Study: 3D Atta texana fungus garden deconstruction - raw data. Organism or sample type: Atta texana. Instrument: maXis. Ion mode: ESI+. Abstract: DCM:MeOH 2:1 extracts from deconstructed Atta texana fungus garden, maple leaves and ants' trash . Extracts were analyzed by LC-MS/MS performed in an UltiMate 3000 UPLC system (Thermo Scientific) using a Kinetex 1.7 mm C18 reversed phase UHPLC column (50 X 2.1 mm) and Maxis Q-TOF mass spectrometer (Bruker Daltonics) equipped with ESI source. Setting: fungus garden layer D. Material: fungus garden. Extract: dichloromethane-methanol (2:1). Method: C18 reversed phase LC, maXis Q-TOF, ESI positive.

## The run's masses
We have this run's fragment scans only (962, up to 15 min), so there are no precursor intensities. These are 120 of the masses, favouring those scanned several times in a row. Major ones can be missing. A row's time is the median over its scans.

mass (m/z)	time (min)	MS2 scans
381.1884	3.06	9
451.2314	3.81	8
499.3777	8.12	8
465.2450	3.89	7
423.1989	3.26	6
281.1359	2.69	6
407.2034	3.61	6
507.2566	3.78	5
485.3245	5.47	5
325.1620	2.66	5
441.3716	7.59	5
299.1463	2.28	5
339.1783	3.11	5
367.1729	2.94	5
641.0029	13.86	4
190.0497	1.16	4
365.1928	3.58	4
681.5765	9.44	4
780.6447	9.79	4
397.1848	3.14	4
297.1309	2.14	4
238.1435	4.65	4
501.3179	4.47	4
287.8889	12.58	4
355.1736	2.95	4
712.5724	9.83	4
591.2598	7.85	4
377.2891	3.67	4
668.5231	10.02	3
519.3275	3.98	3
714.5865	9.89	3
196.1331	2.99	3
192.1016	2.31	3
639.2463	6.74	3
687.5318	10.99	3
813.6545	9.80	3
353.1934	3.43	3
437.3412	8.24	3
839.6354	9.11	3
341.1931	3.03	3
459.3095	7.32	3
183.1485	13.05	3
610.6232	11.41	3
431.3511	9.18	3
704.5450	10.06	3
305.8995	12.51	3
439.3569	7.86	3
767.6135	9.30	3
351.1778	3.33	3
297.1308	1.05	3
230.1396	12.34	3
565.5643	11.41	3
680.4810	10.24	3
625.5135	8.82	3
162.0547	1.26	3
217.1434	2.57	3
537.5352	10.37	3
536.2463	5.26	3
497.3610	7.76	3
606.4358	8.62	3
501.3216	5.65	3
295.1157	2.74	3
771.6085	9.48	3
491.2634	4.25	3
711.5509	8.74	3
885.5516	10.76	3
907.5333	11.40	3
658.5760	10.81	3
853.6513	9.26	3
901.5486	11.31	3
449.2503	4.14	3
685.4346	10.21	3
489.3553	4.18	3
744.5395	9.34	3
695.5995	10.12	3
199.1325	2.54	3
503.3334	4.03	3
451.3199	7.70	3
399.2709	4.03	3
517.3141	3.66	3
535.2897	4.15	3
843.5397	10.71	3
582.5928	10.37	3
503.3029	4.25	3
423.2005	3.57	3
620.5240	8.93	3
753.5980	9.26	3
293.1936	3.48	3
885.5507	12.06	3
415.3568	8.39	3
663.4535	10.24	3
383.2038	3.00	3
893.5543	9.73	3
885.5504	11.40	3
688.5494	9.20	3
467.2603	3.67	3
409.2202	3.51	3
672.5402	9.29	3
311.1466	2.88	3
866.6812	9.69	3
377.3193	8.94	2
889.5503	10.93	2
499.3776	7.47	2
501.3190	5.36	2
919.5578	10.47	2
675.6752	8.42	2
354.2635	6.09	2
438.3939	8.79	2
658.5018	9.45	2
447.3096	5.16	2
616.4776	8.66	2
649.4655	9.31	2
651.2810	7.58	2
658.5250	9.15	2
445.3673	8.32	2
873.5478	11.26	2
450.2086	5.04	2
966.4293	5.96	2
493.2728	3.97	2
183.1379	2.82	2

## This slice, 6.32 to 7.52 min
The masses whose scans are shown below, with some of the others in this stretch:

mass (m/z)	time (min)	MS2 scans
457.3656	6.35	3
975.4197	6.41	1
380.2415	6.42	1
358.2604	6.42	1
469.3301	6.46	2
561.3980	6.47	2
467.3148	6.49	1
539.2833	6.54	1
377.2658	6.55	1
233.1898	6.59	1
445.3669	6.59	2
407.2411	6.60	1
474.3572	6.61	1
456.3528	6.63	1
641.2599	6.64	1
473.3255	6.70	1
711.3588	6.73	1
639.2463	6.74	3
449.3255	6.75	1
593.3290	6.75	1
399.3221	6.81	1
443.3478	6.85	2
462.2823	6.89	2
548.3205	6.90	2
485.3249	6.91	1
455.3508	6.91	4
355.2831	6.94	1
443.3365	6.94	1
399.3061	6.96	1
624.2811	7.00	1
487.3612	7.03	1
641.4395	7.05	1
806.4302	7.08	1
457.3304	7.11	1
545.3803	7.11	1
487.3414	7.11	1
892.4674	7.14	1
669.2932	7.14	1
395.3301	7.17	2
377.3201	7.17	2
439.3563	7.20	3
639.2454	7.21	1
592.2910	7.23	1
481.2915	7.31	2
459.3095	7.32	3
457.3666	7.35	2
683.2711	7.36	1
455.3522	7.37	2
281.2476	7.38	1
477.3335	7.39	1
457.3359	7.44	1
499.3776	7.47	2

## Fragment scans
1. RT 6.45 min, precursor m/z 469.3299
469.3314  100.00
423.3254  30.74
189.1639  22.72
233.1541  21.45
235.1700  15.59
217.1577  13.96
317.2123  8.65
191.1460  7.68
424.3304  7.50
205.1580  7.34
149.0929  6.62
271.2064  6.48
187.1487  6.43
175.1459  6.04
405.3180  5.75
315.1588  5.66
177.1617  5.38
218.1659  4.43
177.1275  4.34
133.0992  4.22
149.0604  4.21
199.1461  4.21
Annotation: Composition C30H45O4+; not identified further.
Annotated peaks: 149.0604 C9H9O2+ | 177.1275 C12H17O+ | 187.1487 C14H19+ | 189.1639 C14H21+ | 205.1580 C14H21O+ | 217.1577 C15H21O+ | 218.1659 C15H22O+• | 233.1541 C15H21O2+ | 235.1700 C15H23O2+ | 271.2064 C19H27O+ | 315.1588 C19H23O4+ | 317.2123 C20H29O3+ | 423.3254 C29H43O2+ (loss of CH2O2) | 469.3314 C30H45O4+ precursor

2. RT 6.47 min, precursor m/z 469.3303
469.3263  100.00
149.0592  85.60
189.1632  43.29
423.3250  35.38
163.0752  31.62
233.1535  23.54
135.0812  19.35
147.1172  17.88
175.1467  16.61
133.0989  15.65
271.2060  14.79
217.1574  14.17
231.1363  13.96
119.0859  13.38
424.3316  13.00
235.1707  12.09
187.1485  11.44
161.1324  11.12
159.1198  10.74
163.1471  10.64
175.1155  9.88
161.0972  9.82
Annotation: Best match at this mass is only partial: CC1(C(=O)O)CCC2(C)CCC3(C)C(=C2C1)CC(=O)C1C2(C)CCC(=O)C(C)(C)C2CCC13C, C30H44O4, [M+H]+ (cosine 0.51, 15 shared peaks). Mass differences fit CH2O2 to 423.3250. Low-mass fragments fit 161.1324 C12H17+, 147.1172 C11H15+, 119.0859 C9H11+.

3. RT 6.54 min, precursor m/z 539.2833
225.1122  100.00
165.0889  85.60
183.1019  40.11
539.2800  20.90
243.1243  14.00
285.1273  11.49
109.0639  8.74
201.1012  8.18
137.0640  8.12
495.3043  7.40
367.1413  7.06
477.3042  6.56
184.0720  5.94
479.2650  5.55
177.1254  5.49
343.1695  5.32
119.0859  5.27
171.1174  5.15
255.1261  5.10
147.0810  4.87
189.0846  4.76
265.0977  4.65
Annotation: Likely formula C26H44O10 ([M+Na]+, ion C26H44NaO10+). A better scan would help confirm this.
Annotated peaks: 109.0639 C7H9O+ | 119.0859 C9H11+ | 147.0810 C10H11O+ | 165.0889 C8H14NaO2+ | 171.1174 C13H15+ | 177.1254 C10H18NaO+ | 183.1019 C10H15O3+ | 225.1122 C12H17O4+ | 285.1273 C21H17O+ | 479.2650 C26H39O8+ | 539.2800 C26H44NaO10+ precursor

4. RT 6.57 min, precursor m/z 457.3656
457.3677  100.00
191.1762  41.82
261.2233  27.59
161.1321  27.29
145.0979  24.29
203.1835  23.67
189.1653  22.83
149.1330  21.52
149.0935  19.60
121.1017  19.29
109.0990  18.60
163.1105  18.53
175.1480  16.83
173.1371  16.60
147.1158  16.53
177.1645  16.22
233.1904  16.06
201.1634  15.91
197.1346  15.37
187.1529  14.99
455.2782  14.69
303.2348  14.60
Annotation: Composition C30H49O3+; not identified further.

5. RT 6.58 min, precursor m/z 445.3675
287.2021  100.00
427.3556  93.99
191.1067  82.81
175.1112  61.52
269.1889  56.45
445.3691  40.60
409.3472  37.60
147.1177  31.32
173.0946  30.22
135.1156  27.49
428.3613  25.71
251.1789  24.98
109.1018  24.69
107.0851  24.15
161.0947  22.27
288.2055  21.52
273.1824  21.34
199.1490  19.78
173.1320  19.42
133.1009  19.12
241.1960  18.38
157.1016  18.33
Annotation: Composition C29H49O3+; not identified further. A better scan would help confirm this.
Candidates for C29H48O3 [M+H]+, with the chance of each: 23-methylergosta-7, 22-diene-3beta, 5alpha, 6beta-triol, CC(=CC(C)C1CCC2C3=CC(O)C4(O)CC(O)CCC4(C)C3CCC21C)C(C)C(C)C (12%) | C=C1C(=CC=C2CCCC3(C)C2CCC3C(C)CCCC(O)(CC)CC)CC(O)CC1O (5%) | 24-ethylcholesta-7,22E-diene-3beta,5alpha,6beta-triol, CCC(C=CC(C)C1CCC2C3=CC(O)C4(O)CC(O)CCC4(C)C3CCC21C)C(C)C (3%) | other (80%)
Annotated peaks: 107.0851 C8H11+ | 109.1018 C8H13+ | 133.1009 C10H13+ | 157.1016 C12H13+ | 173.1320 C13H17+ | 175.1112 C12H15O+ | 191.1067 C12H15O2+ | 241.1960 C18H25+ | 409.3472 C29H45O+ (loss of 2 H2O) | 427.3556 C29H47O2+ (loss of H2O) | 445.3691 C29H49O3+ precursor

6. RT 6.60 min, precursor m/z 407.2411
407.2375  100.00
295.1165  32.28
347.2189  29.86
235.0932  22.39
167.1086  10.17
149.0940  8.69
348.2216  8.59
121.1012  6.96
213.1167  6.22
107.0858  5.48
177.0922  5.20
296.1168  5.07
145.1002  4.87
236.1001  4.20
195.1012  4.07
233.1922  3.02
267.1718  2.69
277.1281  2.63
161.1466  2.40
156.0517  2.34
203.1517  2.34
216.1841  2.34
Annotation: Likely formula C21H36O6 ([M+Na]+, ion C21H36NaO6+).
Annotated peaks: 107.0858 C8H11+ | 121.1012 C9H13+ | 145.1002 C11H13+ | 149.0940 C8H14NaO+ | 195.1012 C11H15O3+ | 235.0932 C11H16NaO4+ | 295.1165 C13H20NaO6+ | 347.2189 C19H32NaO4+ (loss of C2H4O2) | 407.2375 C21H36NaO6+ precursor

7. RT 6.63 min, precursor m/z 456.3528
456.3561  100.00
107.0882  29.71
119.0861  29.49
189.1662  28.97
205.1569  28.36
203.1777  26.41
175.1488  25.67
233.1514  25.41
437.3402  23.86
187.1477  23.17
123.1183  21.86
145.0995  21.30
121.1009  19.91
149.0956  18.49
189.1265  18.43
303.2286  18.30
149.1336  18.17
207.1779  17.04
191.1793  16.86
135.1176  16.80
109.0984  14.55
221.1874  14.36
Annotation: Composition C30H47O3+; not identified further. What was isolated is the M+1 isotope of that ion.

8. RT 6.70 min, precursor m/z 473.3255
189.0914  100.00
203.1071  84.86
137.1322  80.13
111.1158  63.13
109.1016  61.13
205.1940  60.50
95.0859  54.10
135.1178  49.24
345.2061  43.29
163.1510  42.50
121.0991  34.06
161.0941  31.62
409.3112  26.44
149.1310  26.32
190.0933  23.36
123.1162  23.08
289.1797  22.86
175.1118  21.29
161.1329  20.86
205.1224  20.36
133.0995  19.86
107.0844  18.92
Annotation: Best ion formula, uncertain: C29H45O5+.
Annotated peaks: 95.0859 C7H11+ | 107.0844 C8H11+ | 109.1016 C8H13+ | 111.1158 C8H15+ | 123.1162 C9H15+ | 137.1322 C10H17+ | 161.1329 C12H17+ | 175.1118 C12H15O+ | 189.0914 C12H13O2+ | 203.1071 C13H15O2+ | 205.1224 C13H17O2+ | 205.1940 C15H25+ | 289.1797 C18H25O3+ | 345.2061 C21H29O4+ | 409.3112 C28H41O2+ (loss of CH2O2 + H2O)

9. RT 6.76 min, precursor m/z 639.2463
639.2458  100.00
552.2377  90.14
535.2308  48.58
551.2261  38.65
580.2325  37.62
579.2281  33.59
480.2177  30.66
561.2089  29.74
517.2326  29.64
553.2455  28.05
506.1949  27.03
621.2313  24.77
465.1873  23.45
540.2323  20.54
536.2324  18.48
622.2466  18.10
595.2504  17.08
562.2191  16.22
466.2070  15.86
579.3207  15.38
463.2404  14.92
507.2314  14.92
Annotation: Likely formula C35H34N4O8 ([M+H]+, ion C35H35N4O8+).

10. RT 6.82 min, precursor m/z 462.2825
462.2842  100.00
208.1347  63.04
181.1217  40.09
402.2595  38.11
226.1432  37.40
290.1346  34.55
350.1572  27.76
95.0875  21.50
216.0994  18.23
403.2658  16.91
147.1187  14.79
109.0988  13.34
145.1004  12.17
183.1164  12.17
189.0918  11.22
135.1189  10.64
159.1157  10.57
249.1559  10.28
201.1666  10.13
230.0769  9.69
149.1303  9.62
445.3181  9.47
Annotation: Best ion formula, uncertain: C24H41NNaO6+.
Annotated peaks: 145.1004 C11H13+ | 159.1157 C12H15+ | 181.1217 C11H17O2+ | 183.1164 C14H15+ | 189.0918 C12H13O2+ | 216.0994 C11H15NNaO2+ | 226.1432 C12H20NO3+ | 290.1346 C14H21NNaO4+ | 350.1572 C16H25NNaO6+ | 402.2595 C22H37NNaO4+ (loss of C2H4O2) | 462.2842 C24H41NNaO6+ precursor

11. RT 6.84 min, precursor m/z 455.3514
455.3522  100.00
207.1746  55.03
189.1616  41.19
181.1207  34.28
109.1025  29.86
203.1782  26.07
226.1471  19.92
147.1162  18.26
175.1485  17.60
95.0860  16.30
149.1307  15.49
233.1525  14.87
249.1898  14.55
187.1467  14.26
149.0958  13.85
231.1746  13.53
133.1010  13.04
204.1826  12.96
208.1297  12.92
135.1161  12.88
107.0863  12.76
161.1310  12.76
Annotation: Composition C30H47O3+; not identified further. A better scan would help confirm this.

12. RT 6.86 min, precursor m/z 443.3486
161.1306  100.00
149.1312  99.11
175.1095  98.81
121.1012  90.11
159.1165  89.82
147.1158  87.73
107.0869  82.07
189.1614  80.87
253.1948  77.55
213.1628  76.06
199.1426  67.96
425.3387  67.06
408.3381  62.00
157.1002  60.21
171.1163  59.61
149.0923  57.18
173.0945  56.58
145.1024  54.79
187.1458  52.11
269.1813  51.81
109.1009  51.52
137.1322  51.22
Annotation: Best ion formula, uncertain: C27H48NaO3+.
Candidates for C27H48O3 [M+Na]+, with the chance of each: Cholestane-3,5,6-triol, CC(C)CCCC(C)C1CCC2C3CC(O)C4(O)CC(O)CCC4(C)C3CCC12C (25%) | 5beta-Cholestane-3beta,7alpha,25-triol, CC(CCCC(C)(C)O)C1CCC2C3C(O)CC4CC(O)CCC4(C)C3CCC12C (14%) | other (61%)
Annotated peaks: 109.1009 C8H13+ | 121.1012 C9H13+ | 137.1322 C10H17+ | 147.1158 C11H15+ | 157.1002 C12H13+ | 159.1165 C12H15+ | 171.1163 C13H15+ | 173.0945 C10H14NaO+ | 175.1095 C10H16NaO+ | 213.1628 C16H21+ | 425.3387 C27H46NaO2+ (loss of H2O)

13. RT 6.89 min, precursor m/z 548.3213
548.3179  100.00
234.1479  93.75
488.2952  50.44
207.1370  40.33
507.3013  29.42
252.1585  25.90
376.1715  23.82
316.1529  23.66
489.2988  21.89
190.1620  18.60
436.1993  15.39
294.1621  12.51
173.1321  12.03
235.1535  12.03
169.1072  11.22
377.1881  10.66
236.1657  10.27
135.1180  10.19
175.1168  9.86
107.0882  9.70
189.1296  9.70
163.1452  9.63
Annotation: Likely formula C28H47NO8 ([M+Na]+, ion C28H47NNaO8+). A better scan would help confirm this.
Annotated peaks: 173.1321 C13H17+ | 207.1370 C13H19O2+ | 234.1479 C14H20NO2+ | 252.1585 C14H22NO3+ | 294.1621 C20H22O2+• | 316.1529 C16H23NNaO4+ | 376.1715 C18H27NNaO6+ | 548.3179 C28H47NNaO8+ precursor

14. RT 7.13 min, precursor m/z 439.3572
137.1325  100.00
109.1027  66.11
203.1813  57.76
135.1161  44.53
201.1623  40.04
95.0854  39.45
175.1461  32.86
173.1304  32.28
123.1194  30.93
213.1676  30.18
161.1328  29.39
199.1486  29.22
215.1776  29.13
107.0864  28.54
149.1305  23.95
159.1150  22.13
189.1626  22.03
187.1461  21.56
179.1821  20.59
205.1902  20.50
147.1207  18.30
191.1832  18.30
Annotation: Composition C30H47O2+; not identified further.

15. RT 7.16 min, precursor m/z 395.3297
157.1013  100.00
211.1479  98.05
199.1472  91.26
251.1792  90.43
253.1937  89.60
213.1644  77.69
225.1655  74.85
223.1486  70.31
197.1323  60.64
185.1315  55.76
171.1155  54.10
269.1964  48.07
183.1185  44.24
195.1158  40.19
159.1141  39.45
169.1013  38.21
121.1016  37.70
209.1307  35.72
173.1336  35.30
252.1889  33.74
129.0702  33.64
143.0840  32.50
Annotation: Composition C28H43O+; not identified further.
Annotated peaks: 121.1016 C9H13+ | 129.0702 C10H9+ | 157.1013 C12H13+ | 169.1013 C13H13+ | 185.1315 C14H17+ | 195.1158 C15H15+ | 197.1323 C15H17+ | 199.1472 C15H19+ | 211.1479 C16H19+ | 213.1644 C16H21+ | 223.1486 C17H19+ | 251.1792 C19H23+ | 253.1937 C19H25+

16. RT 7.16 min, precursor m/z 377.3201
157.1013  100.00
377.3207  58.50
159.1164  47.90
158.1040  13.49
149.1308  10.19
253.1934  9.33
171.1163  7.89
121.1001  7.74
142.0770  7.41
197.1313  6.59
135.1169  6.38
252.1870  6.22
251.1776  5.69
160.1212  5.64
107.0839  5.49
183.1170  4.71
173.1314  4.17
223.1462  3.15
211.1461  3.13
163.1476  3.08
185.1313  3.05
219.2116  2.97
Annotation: Best ion formula, uncertain: C28H41+.
Annotated peaks: 121.1001 C9H13+ | 135.1169 C10H15+ | 157.1013 C12H13+ | 159.1164 C12H15+ | 171.1163 C13H15+ | 173.1314 C13H17+ | 183.1170 C14H15+ | 197.1313 C15H17+ | 377.3207 C28H41+ precursor

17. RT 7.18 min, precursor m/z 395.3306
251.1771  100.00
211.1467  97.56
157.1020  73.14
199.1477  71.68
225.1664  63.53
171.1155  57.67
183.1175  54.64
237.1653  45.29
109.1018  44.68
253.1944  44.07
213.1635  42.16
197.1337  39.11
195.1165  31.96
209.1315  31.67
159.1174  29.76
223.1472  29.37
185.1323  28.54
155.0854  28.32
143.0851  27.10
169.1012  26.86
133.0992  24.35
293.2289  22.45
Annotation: Composition C28H43O+; not identified further.

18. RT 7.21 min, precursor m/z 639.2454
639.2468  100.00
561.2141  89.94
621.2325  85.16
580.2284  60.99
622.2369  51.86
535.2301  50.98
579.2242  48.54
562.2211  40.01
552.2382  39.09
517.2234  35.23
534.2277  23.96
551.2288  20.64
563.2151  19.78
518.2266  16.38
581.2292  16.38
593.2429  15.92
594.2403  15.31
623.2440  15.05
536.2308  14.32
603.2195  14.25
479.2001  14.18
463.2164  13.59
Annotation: Likely formula C35H34N4O8 ([M+H]+, ion C35H35N4O8+).
Annotated peaks: 479.2001 C33H25N3O+• | 534.2277 C34H32NO5+ | 551.2288 C32H31N4O5+ (loss of C3H4O3) | 552.2382 C34H34NO6+ (loss of CHN3O2) | 561.2141 C33H29N4O5+ (loss of C2H6O3) | 579.2242 C33H31N4O6+ (loss of C2H4O2) | 580.2284 C33H32N4O6+• | 621.2325 C35H33N4O7+ (loss of H2O) | 639.2468 C35H35N4O8+ precursor

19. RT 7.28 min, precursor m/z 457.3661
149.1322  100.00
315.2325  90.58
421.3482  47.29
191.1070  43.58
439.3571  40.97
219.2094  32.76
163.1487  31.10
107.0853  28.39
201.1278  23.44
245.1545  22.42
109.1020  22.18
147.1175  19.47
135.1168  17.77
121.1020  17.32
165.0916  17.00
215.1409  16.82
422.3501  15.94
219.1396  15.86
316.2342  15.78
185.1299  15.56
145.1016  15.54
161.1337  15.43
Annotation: Composition C30H49O3+; not identified further.
Annotated peaks: 107.0853 C8H11+ | 109.1020 C8H13+ | 121.1020 C9H13+ | 135.1168 C10H15+ | 145.1016 C11H13+ | 147.1175 C11H15+ | 149.1322 C11H17+ | 163.1487 C12H19+ | 165.0916 C10H13O2+ | 191.1070 C12H15O2+ | 201.1278 C14H17O+ | 219.2094 C16H27+ | 245.1545 C16H21O2+ | 315.2325 C21H31O2+ | 421.3482 C30H45O+ (loss of 2 H2O) | 439.3571 C30H47O2+ (loss of H2O)

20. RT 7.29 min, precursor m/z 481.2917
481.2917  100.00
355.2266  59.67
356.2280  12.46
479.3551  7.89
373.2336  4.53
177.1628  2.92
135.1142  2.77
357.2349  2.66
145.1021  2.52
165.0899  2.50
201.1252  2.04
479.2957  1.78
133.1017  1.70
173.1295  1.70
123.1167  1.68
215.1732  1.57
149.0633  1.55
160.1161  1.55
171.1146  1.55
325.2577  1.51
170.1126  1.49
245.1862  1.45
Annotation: Likely formula C28H42O5 ([M+Na]+, ion C28H42NaO5+). A better scan would help confirm this.
Candidates for C28H42O5 [M+Na]+, with the chance of each: Chaxine B, CC(C)C(C)C=CC(C)C1CCC2C(=CC(=O)OC3(C)CCC(O)CC3=O)C(=O)CCC21C (30%) | CC(C)C(C)C=CC(C)C1CCC2C(=CC(=O)OC3CCC(C)(O)C(=O)C3)C(=O)CCC21C (3%) | other (67%)
Annotated peaks: 165.0899 C10H13O2+ | 177.1628 C13H21+ | 355.2266 C23H31O3+ | 373.2336 C21H34NaO4+ | 481.2917 C28H42NaO5+ precursor

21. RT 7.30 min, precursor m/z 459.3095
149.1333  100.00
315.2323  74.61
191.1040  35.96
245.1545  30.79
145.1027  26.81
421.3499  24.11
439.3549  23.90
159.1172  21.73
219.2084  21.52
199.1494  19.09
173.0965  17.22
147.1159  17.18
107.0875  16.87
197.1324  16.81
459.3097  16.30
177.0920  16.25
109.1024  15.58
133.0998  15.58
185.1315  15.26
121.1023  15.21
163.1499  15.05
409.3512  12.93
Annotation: Comes out with scan 20, and the two masses fit one molecule, C28H42O5, as [M+Na]+ there and [M+H]+ here. The ion is then C28H43O5+.
Annotated peaks: 147.1159 C11H15+ | 149.1333 C11H17+ | 159.1172 C12H15+ | 173.0965 C12H13O+ | 185.1315 C14H17+ | 197.1324 C15H17+ | 245.1545 C16H21O2+ | 315.2323 C21H31O2+ | 459.3097 C28H43O5+ precursor

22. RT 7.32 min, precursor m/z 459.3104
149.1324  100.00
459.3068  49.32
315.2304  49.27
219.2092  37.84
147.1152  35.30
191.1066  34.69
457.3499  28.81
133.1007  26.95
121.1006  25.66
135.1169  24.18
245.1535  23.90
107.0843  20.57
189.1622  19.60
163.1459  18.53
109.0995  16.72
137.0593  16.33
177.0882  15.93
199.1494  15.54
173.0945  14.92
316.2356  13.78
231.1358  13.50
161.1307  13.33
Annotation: Appears at about the same time as scan 20, and together they fit one molecule, C28H42O5, as [M+Na]+ there and [M+H]+ here. That would make the ion C28H43O5+.
Annotated peaks: 121.1006 C9H13+ | 133.1007 C10H13+ | 135.1169 C10H15+ | 137.0593 C8H9O2+ | 149.1324 C11H17+ | 191.1066 C12H15O2+ | 245.1535 C16H21O2+ | 315.2304 C21H31O2+ | 459.3068 C28H43O5+ precursor

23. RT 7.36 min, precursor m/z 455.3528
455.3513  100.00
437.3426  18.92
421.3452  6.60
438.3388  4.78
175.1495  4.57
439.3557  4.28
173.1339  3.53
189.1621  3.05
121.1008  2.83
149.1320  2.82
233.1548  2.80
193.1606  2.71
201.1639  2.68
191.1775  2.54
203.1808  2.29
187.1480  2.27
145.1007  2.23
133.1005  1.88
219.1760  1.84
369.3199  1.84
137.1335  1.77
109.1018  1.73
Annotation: Composition C30H47O3+; not identified further. A better scan would help confirm this.

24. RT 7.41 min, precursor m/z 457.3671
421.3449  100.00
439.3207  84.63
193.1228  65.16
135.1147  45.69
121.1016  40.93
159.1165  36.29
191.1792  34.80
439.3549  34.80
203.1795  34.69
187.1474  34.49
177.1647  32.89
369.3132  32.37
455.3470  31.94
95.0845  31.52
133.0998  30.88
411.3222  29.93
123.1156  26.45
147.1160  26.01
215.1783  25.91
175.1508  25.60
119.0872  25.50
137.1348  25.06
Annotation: Likely formula C30H48O3 ([M+H]+, ion C30H49O3+).
Annotated peaks: 95.0845 C7H11+ | 121.1016 C9H13+ | 147.1160 C11H15+ | 159.1165 C12H15+ | 187.1474 C14H19+ | 191.1792 C14H23+ | 193.1228 C12H17O2+ | 203.1795 C15H23+ | 215.1783 C16H23+ | 369.3132 C26H41O+ (loss of C4H8O2) | 421.3449 C30H45O+ (loss of 2 H2O) | 439.3549 C30H47O2+ (loss of H2O)

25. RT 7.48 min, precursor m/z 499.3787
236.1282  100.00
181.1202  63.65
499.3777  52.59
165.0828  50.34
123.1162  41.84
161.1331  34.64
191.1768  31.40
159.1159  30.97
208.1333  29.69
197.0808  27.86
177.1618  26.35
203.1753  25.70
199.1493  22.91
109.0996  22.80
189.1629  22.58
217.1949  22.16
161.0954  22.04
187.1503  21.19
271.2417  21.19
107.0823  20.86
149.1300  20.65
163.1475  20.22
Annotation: Best ion formula, uncertain: C32H51O4+.

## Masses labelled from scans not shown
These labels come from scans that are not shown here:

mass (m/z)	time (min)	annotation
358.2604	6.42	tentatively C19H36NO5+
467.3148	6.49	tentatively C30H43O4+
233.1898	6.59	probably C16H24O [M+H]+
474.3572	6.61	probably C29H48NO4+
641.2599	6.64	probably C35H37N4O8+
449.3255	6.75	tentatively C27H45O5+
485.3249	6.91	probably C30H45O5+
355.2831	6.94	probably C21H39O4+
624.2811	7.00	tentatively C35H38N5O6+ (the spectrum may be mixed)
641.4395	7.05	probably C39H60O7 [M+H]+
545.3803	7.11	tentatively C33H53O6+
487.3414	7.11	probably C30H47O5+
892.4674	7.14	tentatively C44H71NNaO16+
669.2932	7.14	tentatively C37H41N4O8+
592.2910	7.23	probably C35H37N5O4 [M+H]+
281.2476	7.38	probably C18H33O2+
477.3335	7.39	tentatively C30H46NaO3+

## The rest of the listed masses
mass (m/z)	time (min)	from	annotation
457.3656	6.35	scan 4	probably C30H49O3+
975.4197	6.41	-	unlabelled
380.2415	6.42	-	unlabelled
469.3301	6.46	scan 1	C30H45O4+
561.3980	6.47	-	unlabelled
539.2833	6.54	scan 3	probably C26H44O10 [M+Na]+
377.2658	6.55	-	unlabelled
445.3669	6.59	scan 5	probably C29H49O3+
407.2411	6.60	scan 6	probably C21H36O6 [M+Na]+
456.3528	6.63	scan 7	perhaps an isotope peak of C30H47O3+
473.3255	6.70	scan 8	tentatively C29H45O5+
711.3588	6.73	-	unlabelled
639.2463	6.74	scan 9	probably C35H34N4O8 [M+H]+
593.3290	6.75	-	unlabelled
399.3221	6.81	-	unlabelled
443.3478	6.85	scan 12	tentatively C27H48NaO3+
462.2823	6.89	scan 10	tentatively C24H41NNaO6+
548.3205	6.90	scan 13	probably C28H47NO8 [M+Na]+
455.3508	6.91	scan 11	probably C30H47O3+
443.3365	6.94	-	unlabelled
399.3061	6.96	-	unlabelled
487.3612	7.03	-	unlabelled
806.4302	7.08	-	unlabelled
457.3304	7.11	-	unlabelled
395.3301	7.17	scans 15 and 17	C28H43O+
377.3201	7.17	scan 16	tentatively C28H41+
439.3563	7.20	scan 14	probably C30H47O2+
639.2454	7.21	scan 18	probably C35H34N4O8 [M+H]+
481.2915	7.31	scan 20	probably C28H42O5 [M+Na]+
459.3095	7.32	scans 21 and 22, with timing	probably [M+H]+ of the molecule that gives 481.2915 (C28H42O5)
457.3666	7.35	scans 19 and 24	probably C30H48O3 [M+H]+
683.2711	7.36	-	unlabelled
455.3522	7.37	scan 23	probably C30H47O3+
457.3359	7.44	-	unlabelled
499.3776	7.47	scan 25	tentatively C32H51O4+

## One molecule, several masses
- At 7.31 min, 2 masses probably come from one molecule, C28H42O5: 481.2915 [M+Na]+ and 459.3095 [M+H]+.